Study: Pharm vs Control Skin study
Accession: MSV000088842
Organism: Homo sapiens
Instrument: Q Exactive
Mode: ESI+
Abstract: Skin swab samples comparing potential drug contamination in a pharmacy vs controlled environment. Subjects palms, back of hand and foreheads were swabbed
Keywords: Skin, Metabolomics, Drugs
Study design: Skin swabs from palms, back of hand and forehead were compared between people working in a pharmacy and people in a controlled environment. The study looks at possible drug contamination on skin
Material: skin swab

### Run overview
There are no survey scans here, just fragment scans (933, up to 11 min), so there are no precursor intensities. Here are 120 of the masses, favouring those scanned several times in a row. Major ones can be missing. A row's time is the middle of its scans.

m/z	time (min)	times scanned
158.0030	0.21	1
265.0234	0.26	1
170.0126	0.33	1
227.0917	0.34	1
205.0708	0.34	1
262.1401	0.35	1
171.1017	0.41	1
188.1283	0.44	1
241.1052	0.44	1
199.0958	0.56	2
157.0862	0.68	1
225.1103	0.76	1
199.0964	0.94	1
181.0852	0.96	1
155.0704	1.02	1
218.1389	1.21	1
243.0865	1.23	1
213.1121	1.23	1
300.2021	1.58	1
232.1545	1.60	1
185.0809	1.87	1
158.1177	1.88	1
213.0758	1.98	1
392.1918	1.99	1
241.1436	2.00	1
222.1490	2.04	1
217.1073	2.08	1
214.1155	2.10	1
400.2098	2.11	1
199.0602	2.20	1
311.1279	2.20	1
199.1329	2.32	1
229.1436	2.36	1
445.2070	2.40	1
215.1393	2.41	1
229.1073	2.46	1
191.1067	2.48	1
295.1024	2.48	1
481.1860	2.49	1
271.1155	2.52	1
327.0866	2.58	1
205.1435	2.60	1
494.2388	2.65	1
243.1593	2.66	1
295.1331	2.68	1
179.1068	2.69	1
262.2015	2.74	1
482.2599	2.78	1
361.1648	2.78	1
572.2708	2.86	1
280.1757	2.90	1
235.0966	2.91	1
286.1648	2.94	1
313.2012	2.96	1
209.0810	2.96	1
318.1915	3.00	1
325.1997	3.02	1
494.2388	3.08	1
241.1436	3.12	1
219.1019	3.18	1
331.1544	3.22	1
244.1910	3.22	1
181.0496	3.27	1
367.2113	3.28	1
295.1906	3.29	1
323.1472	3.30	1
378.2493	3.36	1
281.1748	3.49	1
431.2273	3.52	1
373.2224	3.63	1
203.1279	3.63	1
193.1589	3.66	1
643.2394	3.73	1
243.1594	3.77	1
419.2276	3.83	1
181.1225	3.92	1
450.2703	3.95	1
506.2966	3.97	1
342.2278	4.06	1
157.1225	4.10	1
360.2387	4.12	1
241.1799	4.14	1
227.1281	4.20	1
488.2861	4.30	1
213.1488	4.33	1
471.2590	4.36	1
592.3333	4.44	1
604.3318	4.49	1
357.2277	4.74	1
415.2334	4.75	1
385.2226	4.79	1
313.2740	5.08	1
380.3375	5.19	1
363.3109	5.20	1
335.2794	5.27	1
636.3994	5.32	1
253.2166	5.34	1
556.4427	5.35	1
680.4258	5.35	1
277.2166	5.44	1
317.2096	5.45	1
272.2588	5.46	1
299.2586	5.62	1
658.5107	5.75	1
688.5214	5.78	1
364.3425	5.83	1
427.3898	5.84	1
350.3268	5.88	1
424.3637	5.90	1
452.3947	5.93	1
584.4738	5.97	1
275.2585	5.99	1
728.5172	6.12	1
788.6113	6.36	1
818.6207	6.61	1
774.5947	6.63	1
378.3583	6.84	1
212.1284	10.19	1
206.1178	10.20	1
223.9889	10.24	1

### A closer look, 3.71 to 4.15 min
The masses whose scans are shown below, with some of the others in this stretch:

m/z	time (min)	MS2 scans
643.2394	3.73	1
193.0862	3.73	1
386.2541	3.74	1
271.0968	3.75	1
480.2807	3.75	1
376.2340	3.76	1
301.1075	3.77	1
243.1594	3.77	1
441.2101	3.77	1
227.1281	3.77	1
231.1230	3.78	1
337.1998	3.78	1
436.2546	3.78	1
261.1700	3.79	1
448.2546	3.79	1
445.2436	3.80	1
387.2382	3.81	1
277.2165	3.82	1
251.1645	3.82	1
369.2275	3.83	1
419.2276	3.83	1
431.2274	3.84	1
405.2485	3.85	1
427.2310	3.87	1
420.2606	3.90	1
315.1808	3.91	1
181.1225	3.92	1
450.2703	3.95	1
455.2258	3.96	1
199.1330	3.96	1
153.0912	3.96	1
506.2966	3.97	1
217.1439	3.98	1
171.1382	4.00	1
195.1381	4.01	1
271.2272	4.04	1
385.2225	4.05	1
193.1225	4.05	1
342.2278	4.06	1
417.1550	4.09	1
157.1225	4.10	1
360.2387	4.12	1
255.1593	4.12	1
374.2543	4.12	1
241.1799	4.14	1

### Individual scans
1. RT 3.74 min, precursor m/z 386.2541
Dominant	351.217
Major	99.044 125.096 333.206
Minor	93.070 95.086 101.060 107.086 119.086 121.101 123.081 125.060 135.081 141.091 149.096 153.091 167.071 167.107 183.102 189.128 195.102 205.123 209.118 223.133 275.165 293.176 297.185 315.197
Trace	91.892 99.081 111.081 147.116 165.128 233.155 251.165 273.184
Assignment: Best ion formula, uncertain: C20H36NO6+.
Peaks: 351.217 C20H31O5+ loss of H2O + NH3; 333.206 C20H29O4+ loss of 2 H2O + NH3; 297.185 C20H25O2+; 293.176 C17H25O4+; 275.165 C17H23O3+; 273.184 C18H25O2+; 251.165 C15H23O3+; 223.133 C13H19O3+; 209.118 C12H17O3+; 205.123 C13H17O2+; 195.102 C11H15O3+; 189.128 C13H17O+; 183.102 C10H15O3+; 167.107 C10H15O2+; 167.071 C9H11O3+; 165.128 C11H17O+; 153.091 C9H13O2+; 149.096 C10H13O+; 147.116 C11H15+; 141.091 C8H13O2+; 135.081 C9H11O+; 125.096 C8H13O+; 125.060 C7H9O2+; 123.081 C8H11O+; 121.101 C9H13+; 119.086 C9H11+; 111.081 C7H11O+; 107.086 C8H11+; 101.060 C5H9O2+; 99.081 C6H11O+; 99.044 C5H7O2+; 95.086 C7H11+; 93.070 C7H9+

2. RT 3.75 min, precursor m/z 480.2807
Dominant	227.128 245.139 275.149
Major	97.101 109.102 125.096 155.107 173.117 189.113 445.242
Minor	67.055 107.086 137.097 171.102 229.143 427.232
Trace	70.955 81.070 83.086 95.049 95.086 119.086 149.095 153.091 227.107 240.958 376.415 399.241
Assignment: Best ion formula, uncertain: C22H42NO10+.
Peaks: 427.232 C22H35O8+ loss of 2 H2O + NH3; 275.149 C13H23O6+; 245.139 C12H21O5+; 229.143 C12H21O4+; 227.128 C12H19O4+; 227.107 C15H15O2+; 189.113 C9H17O4+; 173.117 C9H17O3+; 171.102 C9H15O3+; 155.107 C9H15O2+; 153.091 C9H13O2+; 137.097 C9H13O+; 125.096 C8H13O+; 119.086 C9H11+; 109.102 C8H13+; 107.086 C8H11+; 97.101 C7H13+; 95.086 C7H11+; 95.049 C6H7O+; 83.086 C6H11+; 81.070 C6H9+; 67.055 C5H7+

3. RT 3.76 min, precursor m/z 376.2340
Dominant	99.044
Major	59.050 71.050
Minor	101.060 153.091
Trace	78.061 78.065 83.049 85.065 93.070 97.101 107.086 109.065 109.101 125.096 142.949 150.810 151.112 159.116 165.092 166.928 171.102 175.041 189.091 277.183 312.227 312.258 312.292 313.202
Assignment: Likely formula C18H30O7 ([M+NH4]+, ion C18H34NO7+). This scan alone may not settle the call.
Peaks: 153.091 C9H13O2+; 107.086 C8H11+; 101.060 C5H9O2+; 99.044 C5H7O2+; 71.050 C4H7O+; 59.050 C3H7O+

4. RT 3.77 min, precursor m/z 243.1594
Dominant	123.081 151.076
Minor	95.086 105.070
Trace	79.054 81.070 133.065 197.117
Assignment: Likely formula C13H22O4 ([M+H]+, ion C13H23O4+).
Peaks: 197.117 C11H17O3+ loss of C2H6O; 133.065 C9H9O+; 123.081 C8H11O+; 105.070 C8H9+; 95.086 C7H11+

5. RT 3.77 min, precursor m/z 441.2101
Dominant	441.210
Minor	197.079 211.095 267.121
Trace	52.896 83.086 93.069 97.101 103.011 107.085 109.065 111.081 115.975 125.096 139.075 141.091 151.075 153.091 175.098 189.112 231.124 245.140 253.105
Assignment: Best ion formula, uncertain: C20H34NaO9+.
Peaks: 441.210 C20H34NaO9+ (precursor); 267.121 C12H20NaO5+; 253.105 C11H18NaO5+; 245.140 C12H21O5+; 231.124 C11H19O5+; 211.095 C9H16NaO4+; 197.079 C8H14NaO4+; 189.112 C9H17O4+; 175.098 C8H15O4+; 153.091 C9H13O2+; 151.075 C9H11O2+; 141.091 C8H13O2+; 139.075 C8H11O2+; 125.096 C8H13O+; 115.975 C3O5+•; 111.081 C7H11O+; 109.065 C7H9O+; 107.085 C8H11+; 97.101 C7H13+; 93.069 C7H9+; 83.086 C6H11+

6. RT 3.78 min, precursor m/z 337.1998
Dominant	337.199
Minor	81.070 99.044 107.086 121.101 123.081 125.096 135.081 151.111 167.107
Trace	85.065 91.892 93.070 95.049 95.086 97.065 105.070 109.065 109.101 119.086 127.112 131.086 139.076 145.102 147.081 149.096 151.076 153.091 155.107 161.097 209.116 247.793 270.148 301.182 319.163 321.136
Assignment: Fragments with one fitting formula: 167.107 C10H15O2+, 155.107 C9H15O2+, 151.111 C10H15O+, 151.076 C9H11O2+, 149.096 C10H13O+, 145.102 C11H13+, 139.076 C8H11O2+, 135.081 C9H11O+, 131.086 C10H11+, 127.112 C8H15O+, 125.096 C8H13O+, 123.081 C8H11O+, 121.101 C9H13+, 119.086 C9H11+, 109.101 C8H13+, 109.065 C7H9O+, 107.086 C8H11+, 105.070 C8H9+, 99.044 C5H7O2+, 97.065 C6H9O+, 95.086 C7H11+, 95.049 C6H7O+, 93.070 C7H9+, 85.065 C5H9O+, 81.070 C6H9+.

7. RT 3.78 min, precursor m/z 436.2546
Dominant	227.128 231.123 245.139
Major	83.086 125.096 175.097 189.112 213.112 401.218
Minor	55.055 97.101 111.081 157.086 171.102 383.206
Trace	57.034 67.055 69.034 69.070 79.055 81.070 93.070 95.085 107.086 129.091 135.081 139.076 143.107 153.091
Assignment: Best ion formula, uncertain: C20H38NO9+.
Peaks: 401.218 C20H33O8+ loss of H2O + NH3; 383.206 C20H31O7+ loss of 2 H2O + NH3; 245.139 C12H21O5+; 231.123 C11H19O5+; 227.128 C12H19O4+; 213.112 C11H17O4+; 189.112 C9H17O4+; 175.097 C8H15O4+; 171.102 C9H15O3+; 157.086 C8H13O3+; 153.091 C9H13O2+; 139.076 C8H11O2+; 135.081 C9H11O+; 129.091 C7H13O2+; 125.096 C8H13O+; 111.081 C7H11O+; 107.086 C8H11+; 97.101 C7H13+; 83.086 C6H11+; 67.055 C5H7+; 55.055 C4H7+

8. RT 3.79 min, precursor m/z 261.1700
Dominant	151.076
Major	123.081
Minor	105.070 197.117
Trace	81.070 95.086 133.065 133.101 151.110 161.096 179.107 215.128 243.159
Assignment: Likely formula C13H24O5 ([M+H]+, ion C13H25O5+). Much of the strong signal is not assigned to this ion.

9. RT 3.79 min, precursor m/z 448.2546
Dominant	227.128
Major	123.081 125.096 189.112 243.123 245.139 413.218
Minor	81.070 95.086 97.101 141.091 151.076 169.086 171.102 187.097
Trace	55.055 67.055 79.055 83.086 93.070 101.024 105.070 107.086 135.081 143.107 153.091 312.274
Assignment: Best ion formula, uncertain: C21H38NO9+.
Peaks: 413.218 C21H33O8+ loss of H2O + NH3; 245.139 C12H21O5+; 243.123 C12H19O5+; 227.128 C12H19O4+; 189.112 C9H17O4+; 187.097 C9H15O4+; 171.102 C9H15O3+; 169.086 C9H13O3+; 151.076 C9H11O2+; 141.091 C8H13O2+; 135.081 C9H11O+; 125.096 C8H13O+; 123.081 C8H11O+; 107.086 C8H11+; 105.070 C8H9+; 97.101 C7H13+; 95.086 C7H11+; 83.086 C6H11+; 81.070 C6H9+; 79.055 C6H7+; 67.055 C5H7+; 55.055 C4H7+

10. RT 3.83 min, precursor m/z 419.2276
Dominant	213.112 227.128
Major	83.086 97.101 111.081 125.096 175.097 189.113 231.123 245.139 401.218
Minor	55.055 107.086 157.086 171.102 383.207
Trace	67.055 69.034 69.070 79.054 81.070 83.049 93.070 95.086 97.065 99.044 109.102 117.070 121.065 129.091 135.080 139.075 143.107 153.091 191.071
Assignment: Best ion formula, uncertain: C20H35O9+.
Peaks: 401.218 C20H33O8+ loss of H2O; 383.207 C20H31O7+ loss of 2 H2O; 245.139 C12H21O5+; 231.123 C11H19O5+; 227.128 C12H19O4+; 213.112 C11H17O4+; 189.113 C9H17O4+; 175.097 C8H15O4+; 171.102 C9H15O3+; 157.086 C8H13O3+; 153.091 C9H13O2+; 143.107 C8H15O2+; 139.075 C8H11O2+; 135.080 C9H11O+; 129.091 C7H13O2+; 125.096 C8H13O+; 111.081 C7H11O+; 107.086 C8H11+; 97.101 C7H13+; 95.086 C7H11+; 93.070 C7H9+; 83.086 C6H11+; 81.070 C6H9+; 69.070 C5H9+; 67.055 C5H7+; 55.055 C4H7+

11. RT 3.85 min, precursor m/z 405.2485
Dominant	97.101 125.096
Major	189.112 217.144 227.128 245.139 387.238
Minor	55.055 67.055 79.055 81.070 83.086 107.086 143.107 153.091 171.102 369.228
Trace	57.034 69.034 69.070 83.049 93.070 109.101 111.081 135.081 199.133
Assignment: Best ion formula, uncertain: C20H37O8+.
Peaks: 387.238 C20H35O7+ loss of H2O; 369.228 C20H33O6+ loss of 2 H2O; 245.139 C12H21O5+; 227.128 C12H19O4+; 217.144 C11H21O4+; 199.133 C11H19O3+; 189.112 C9H17O4+; 171.102 C9H15O3+; 153.091 C9H13O2+; 143.107 C8H15O2+; 135.081 C9H11O+; 125.096 C8H13O+; 107.086 C8H11+; 97.101 C7H13+; 93.070 C7H9+; 83.086 C6H11+; 81.070 C6H9+; 79.055 C6H7+; 69.070 C5H9+; 69.034 C4H5O+; 67.055 C5H7+; 55.055 C4H7+

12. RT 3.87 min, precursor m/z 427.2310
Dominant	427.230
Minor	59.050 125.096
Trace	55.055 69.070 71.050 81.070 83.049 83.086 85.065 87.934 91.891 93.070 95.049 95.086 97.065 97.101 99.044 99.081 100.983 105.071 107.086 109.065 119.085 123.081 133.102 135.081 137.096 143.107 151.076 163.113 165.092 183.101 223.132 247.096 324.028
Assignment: Likely formula C20H36O8 ([M+Na]+, ion C20H36NaO8+). This scan alone may not settle the call.
Peaks: 427.230 C20H36NaO8+ (precursor); 183.101 C10H15O3+; 165.092 C10H13O2+; 163.113 C11H15O+; 151.076 C9H11O2+; 143.107 C8H15O2+; 137.096 C9H13O+; 135.081 C9H11O+; 133.102 C10H13+; 125.096 C8H13O+; 123.081 C8H11O+; 119.085 C9H11+; 109.065 C7H9O+; 107.086 C8H11+; 105.071 C8H9+; 99.081 C6H11O+; 99.044 C5H7O2+; 97.101 C7H13+; 97.065 C6H9O+; 95.086 C7H11+; 95.049 C6H7O+; 93.070 C7H9+; 85.065 C5H9O+; 83.086 C6H11+; 83.049 C5H7O+; 81.070 C6H9+; 71.050 C4H7O+; 69.070 C5H9+; 59.050 C3H7O+; 55.055 C4H7+

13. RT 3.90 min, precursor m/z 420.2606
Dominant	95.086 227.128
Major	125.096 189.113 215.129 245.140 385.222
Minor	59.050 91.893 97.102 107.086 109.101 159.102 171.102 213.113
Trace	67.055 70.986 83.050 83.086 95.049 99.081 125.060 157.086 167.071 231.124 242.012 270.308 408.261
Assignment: Best ion formula, uncertain: C20H38NO8+.
Peaks: 385.222 C20H33O7+ loss of H2O + NH3; 245.140 C12H21O5+; 231.124 C11H19O5+; 227.128 C12H19O4+; 215.129 C11H19O4+; 213.113 C11H17O4+; 189.113 C9H17O4+; 171.102 C9H15O3+; 167.071 C9H11O3+; 159.102 C8H15O3+; 157.086 C8H13O3+; 125.096 C8H13O+; 125.060 C7H9O2+; 109.101 C8H13+; 107.086 C8H11+; 99.081 C6H11O+; 97.102 C7H13+; 95.086 C7H11+; 95.049 C6H7O+; 83.086 C6H11+; 83.050 C5H7O+; 67.055 C5H7+; 59.050 C3H7O+

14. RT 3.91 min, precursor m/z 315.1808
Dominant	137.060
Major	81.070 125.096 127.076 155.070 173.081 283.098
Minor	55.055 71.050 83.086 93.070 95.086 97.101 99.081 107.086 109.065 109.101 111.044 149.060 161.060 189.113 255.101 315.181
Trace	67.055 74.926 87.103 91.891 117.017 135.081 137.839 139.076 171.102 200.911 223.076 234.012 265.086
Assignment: Best ion formula, uncertain: C16H27O6+.
Peaks: 315.181 C16H27O6+ (precursor); 189.113 C9H17O4+; 173.081 C8H13O4+; 171.102 C9H15O3+; 161.060 C10H9O2+; 155.070 C8H11O3+; 149.060 C9H9O2+; 139.076 C8H11O2+; 137.060 C8H9O2+; 135.081 C9H11O+; 127.076 C7H11O2+; 125.096 C8H13O+; 111.044 C6H7O2+; 109.101 C8H13+; 109.065 C7H9O+; 107.086 C8H11+; 99.081 C6H11O+; 97.101 C7H13+; 95.086 C7H11+; 93.070 C7H9+; 83.086 C6H11+; 81.070 C6H9+; 71.050 C4H7O+; 67.055 C5H7+; 55.055 C4H7+

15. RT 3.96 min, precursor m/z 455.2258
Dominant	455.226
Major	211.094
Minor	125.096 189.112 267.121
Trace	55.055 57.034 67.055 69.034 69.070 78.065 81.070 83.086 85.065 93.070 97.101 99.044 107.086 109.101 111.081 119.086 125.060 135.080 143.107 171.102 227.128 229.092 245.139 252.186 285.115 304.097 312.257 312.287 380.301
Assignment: Best ion formula, uncertain: C21H36NaO9+.
Peaks: 455.226 C21H36NaO9+ (precursor); 267.121 C12H20NaO5+; 245.139 C12H21O5+; 229.092 C7H17O8+; 211.094 C9H16NaO4+; 189.112 C9H17O4+; 171.102 C9H15O3+; 143.107 C8H15O2+; 135.080 C9H11O+; 125.096 C8H13O+; 111.081 C7H11O+; 109.101 C8H13+; 107.086 C8H11+; 97.101 C7H13+; 93.070 C7H9+; 83.086 C6H11+; 81.070 C6H9+; 55.055 C4H7+

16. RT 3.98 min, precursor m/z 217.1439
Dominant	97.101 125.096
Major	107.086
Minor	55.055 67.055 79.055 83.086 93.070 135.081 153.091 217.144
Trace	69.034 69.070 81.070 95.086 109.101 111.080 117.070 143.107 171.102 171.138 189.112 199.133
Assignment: Tentatively azelaic acid monoethyl ester, CCOC(=O)CCCCCCCC(=O)O or a related isomer (C11H20O4, [M+H]+).
Peaks: 217.144 C11H21O4+ (precursor); 189.112 C9H17O4+ loss of C2H4; 171.138 C10H19O2+ loss of CH2O2; 171.102 C9H15O3+ loss of C2H6O; 153.091 C9H13O2+; 135.081 C9H11O+; 125.096 C8H13O+ loss of C3H8O3; 107.086 C8H11+; 97.101 C7H13+; 93.070 C7H9+; 83.086 C6H11+; 81.070 C6H9+; 79.055 C6H7+; 69.070 C5H9+; 69.034 C4H5O+; 67.055 C5H7+; 55.055 C4H7+
Ranked candidates for C11H20O4 [M+H]+: 47% azelaic acid monoethyl ester, CCOC(=O)CCCCCCCC(=O)O; 3% Undecanedioic acid, O=C(O)CCCCCCCCCC(=O)O; 50% other

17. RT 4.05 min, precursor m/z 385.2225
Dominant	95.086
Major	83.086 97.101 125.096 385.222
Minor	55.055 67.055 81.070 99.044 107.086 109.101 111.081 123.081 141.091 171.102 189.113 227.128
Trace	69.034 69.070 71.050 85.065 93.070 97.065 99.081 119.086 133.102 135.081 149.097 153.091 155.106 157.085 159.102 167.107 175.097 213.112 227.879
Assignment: Best ion formula, uncertain: C20H33O7+. This scan alone may not settle the call.
Peaks: 385.222 C20H33O7+ (precursor); 227.128 C12H19O4+; 213.112 C11H17O4+; 189.113 C9H17O4+; 175.097 C8H15O4+; 171.102 C9H15O3+; 167.107 C10H15O2+; 159.102 C8H15O3+; 157.085 C8H13O3+; 155.106 C9H15O2+; 153.091 C9H13O2+; 149.097 C10H13O+; 141.091 C8H13O2+; 135.081 C9H11O+; 133.102 C10H13+; 125.096 C8H13O+; 123.081 C8H11O+; 119.086 C9H11+; 111.081 C7H11O+; 109.101 C8H13+; 107.086 C8H11+; 99.081 C6H11O+; 99.044 C5H7O2+; 97.101 C7H13+; 97.065 C6H9O+; 95.086 C7H11+; 93.070 C7H9+; 85.065 C5H9O+; 83.086 C6H11+; 81.070 C6H9+; 71.050 C4H7O+; 69.070 C5H9+; 69.034 C4H5O+; 67.055 C5H7+; 55.055 C4H7+

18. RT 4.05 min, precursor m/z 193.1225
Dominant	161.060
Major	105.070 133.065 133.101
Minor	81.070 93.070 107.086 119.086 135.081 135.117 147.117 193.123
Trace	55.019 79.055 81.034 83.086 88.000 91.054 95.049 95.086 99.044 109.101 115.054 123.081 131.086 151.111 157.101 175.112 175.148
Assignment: The ion is C12H17O2+.
Peaks: 193.123 C12H17O2+ (precursor); 175.112 C12H15O+ loss of H2O; 157.101 C12H13+ loss of 2 H2O; 151.111 C10H15O+ loss of C2H2O; 147.117 C11H15+ loss of CH2O2; 135.117 C10H15+ loss of C2H2O2; 135.081 C9H11O+ loss of C3H6O; 133.101 C10H13+ loss of C2H4O2; 133.065 C9H9O+ loss of C3H8O; 131.086 C10H11+ loss of C2H6O2; 119.086 C9H11+ loss of C3H6O2; 115.054 C9H7+; 107.086 C8H11+ loss of C4H6O2; 105.070 C8H9+ loss of C4H8O2; 99.044 C5H7O2+ loss of C7H10; 95.086 C7H11+ loss of C5H6O2; 95.049 C6H7O+ loss of C6H10O; 93.070 C7H9+; 91.054 C7H7+; 81.070 C6H9+; 79.055 C6H7+

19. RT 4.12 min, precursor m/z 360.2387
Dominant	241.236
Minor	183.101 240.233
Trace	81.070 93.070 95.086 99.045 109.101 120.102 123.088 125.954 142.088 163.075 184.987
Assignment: The ion is C18H34NO6+. This scan alone may not settle the call.

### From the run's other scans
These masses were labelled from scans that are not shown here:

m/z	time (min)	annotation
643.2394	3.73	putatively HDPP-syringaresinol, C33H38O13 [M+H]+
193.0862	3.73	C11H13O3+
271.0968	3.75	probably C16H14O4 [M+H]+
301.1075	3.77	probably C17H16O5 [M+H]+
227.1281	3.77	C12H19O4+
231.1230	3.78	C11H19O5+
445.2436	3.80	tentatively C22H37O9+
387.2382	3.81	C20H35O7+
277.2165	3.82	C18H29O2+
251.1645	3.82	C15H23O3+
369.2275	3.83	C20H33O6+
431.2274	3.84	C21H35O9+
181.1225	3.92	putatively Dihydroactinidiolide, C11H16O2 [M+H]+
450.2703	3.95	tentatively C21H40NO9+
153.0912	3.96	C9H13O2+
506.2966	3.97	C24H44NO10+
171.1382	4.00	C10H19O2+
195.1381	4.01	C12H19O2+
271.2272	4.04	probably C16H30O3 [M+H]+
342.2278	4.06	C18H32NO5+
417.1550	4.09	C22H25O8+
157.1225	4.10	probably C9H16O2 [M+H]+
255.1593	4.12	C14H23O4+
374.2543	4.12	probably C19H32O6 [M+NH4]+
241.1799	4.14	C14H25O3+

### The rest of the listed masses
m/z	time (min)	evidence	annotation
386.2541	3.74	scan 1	tentatively C20H36NO6+
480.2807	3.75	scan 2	tentatively C22H42NO10+
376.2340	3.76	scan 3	probably C18H30O7 [M+NH4]+
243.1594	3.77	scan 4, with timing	probably [M+H-H2O]+ of the molecule that gives 261.1700 (C13H24O5)
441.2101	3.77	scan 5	tentatively C20H34NaO9+
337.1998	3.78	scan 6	no label
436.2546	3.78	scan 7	tentatively C20H38NO9+
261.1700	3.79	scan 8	probably C13H24O5 [M+H]+ (the spectrum may be mixed)
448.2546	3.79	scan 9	tentatively C21H38NO9+
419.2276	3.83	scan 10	tentatively C20H35O9+
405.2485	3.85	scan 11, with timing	probably [M+H]+ of the molecule that gives 427.2310 (C20H36O8)
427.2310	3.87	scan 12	probably C20H36O8 [M+Na]+
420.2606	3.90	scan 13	tentatively C20H38NO8+
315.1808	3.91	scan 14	tentatively C16H27O6+
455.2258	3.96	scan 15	tentatively C21H36NaO9+
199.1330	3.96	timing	probably [M+H-H2O]+ of the molecule that gives 217.1439 (tentatively azelaic acid monoethyl ester or an isomer)
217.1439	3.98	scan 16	tentatively azelaic acid monoethyl ester or an isomer, C11H20O4 [M+H]+
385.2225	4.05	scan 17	tentatively C20H33O7+
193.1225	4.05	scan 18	C12H17O2+
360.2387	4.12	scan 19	probably C18H34NO6+

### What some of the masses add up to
- At 3.79 min, 2 masses probably come from one molecule, C13H24O5: 261.1700 [M+H]+ and 243.1594 [M+H-H2O]+.
- At 3.87 min, 2 masses probably come from one molecule, C20H36O8: 427.2310 [M+Na]+ and 405.2485 [M+H]+.
- At 3.98 min, 2 masses probably come from one molecule, tentatively azelaic acid monoethyl ester or an isomer (C11H20O4): 217.1439 [M+H]+ and 199.1330 [M+H-H2O]+.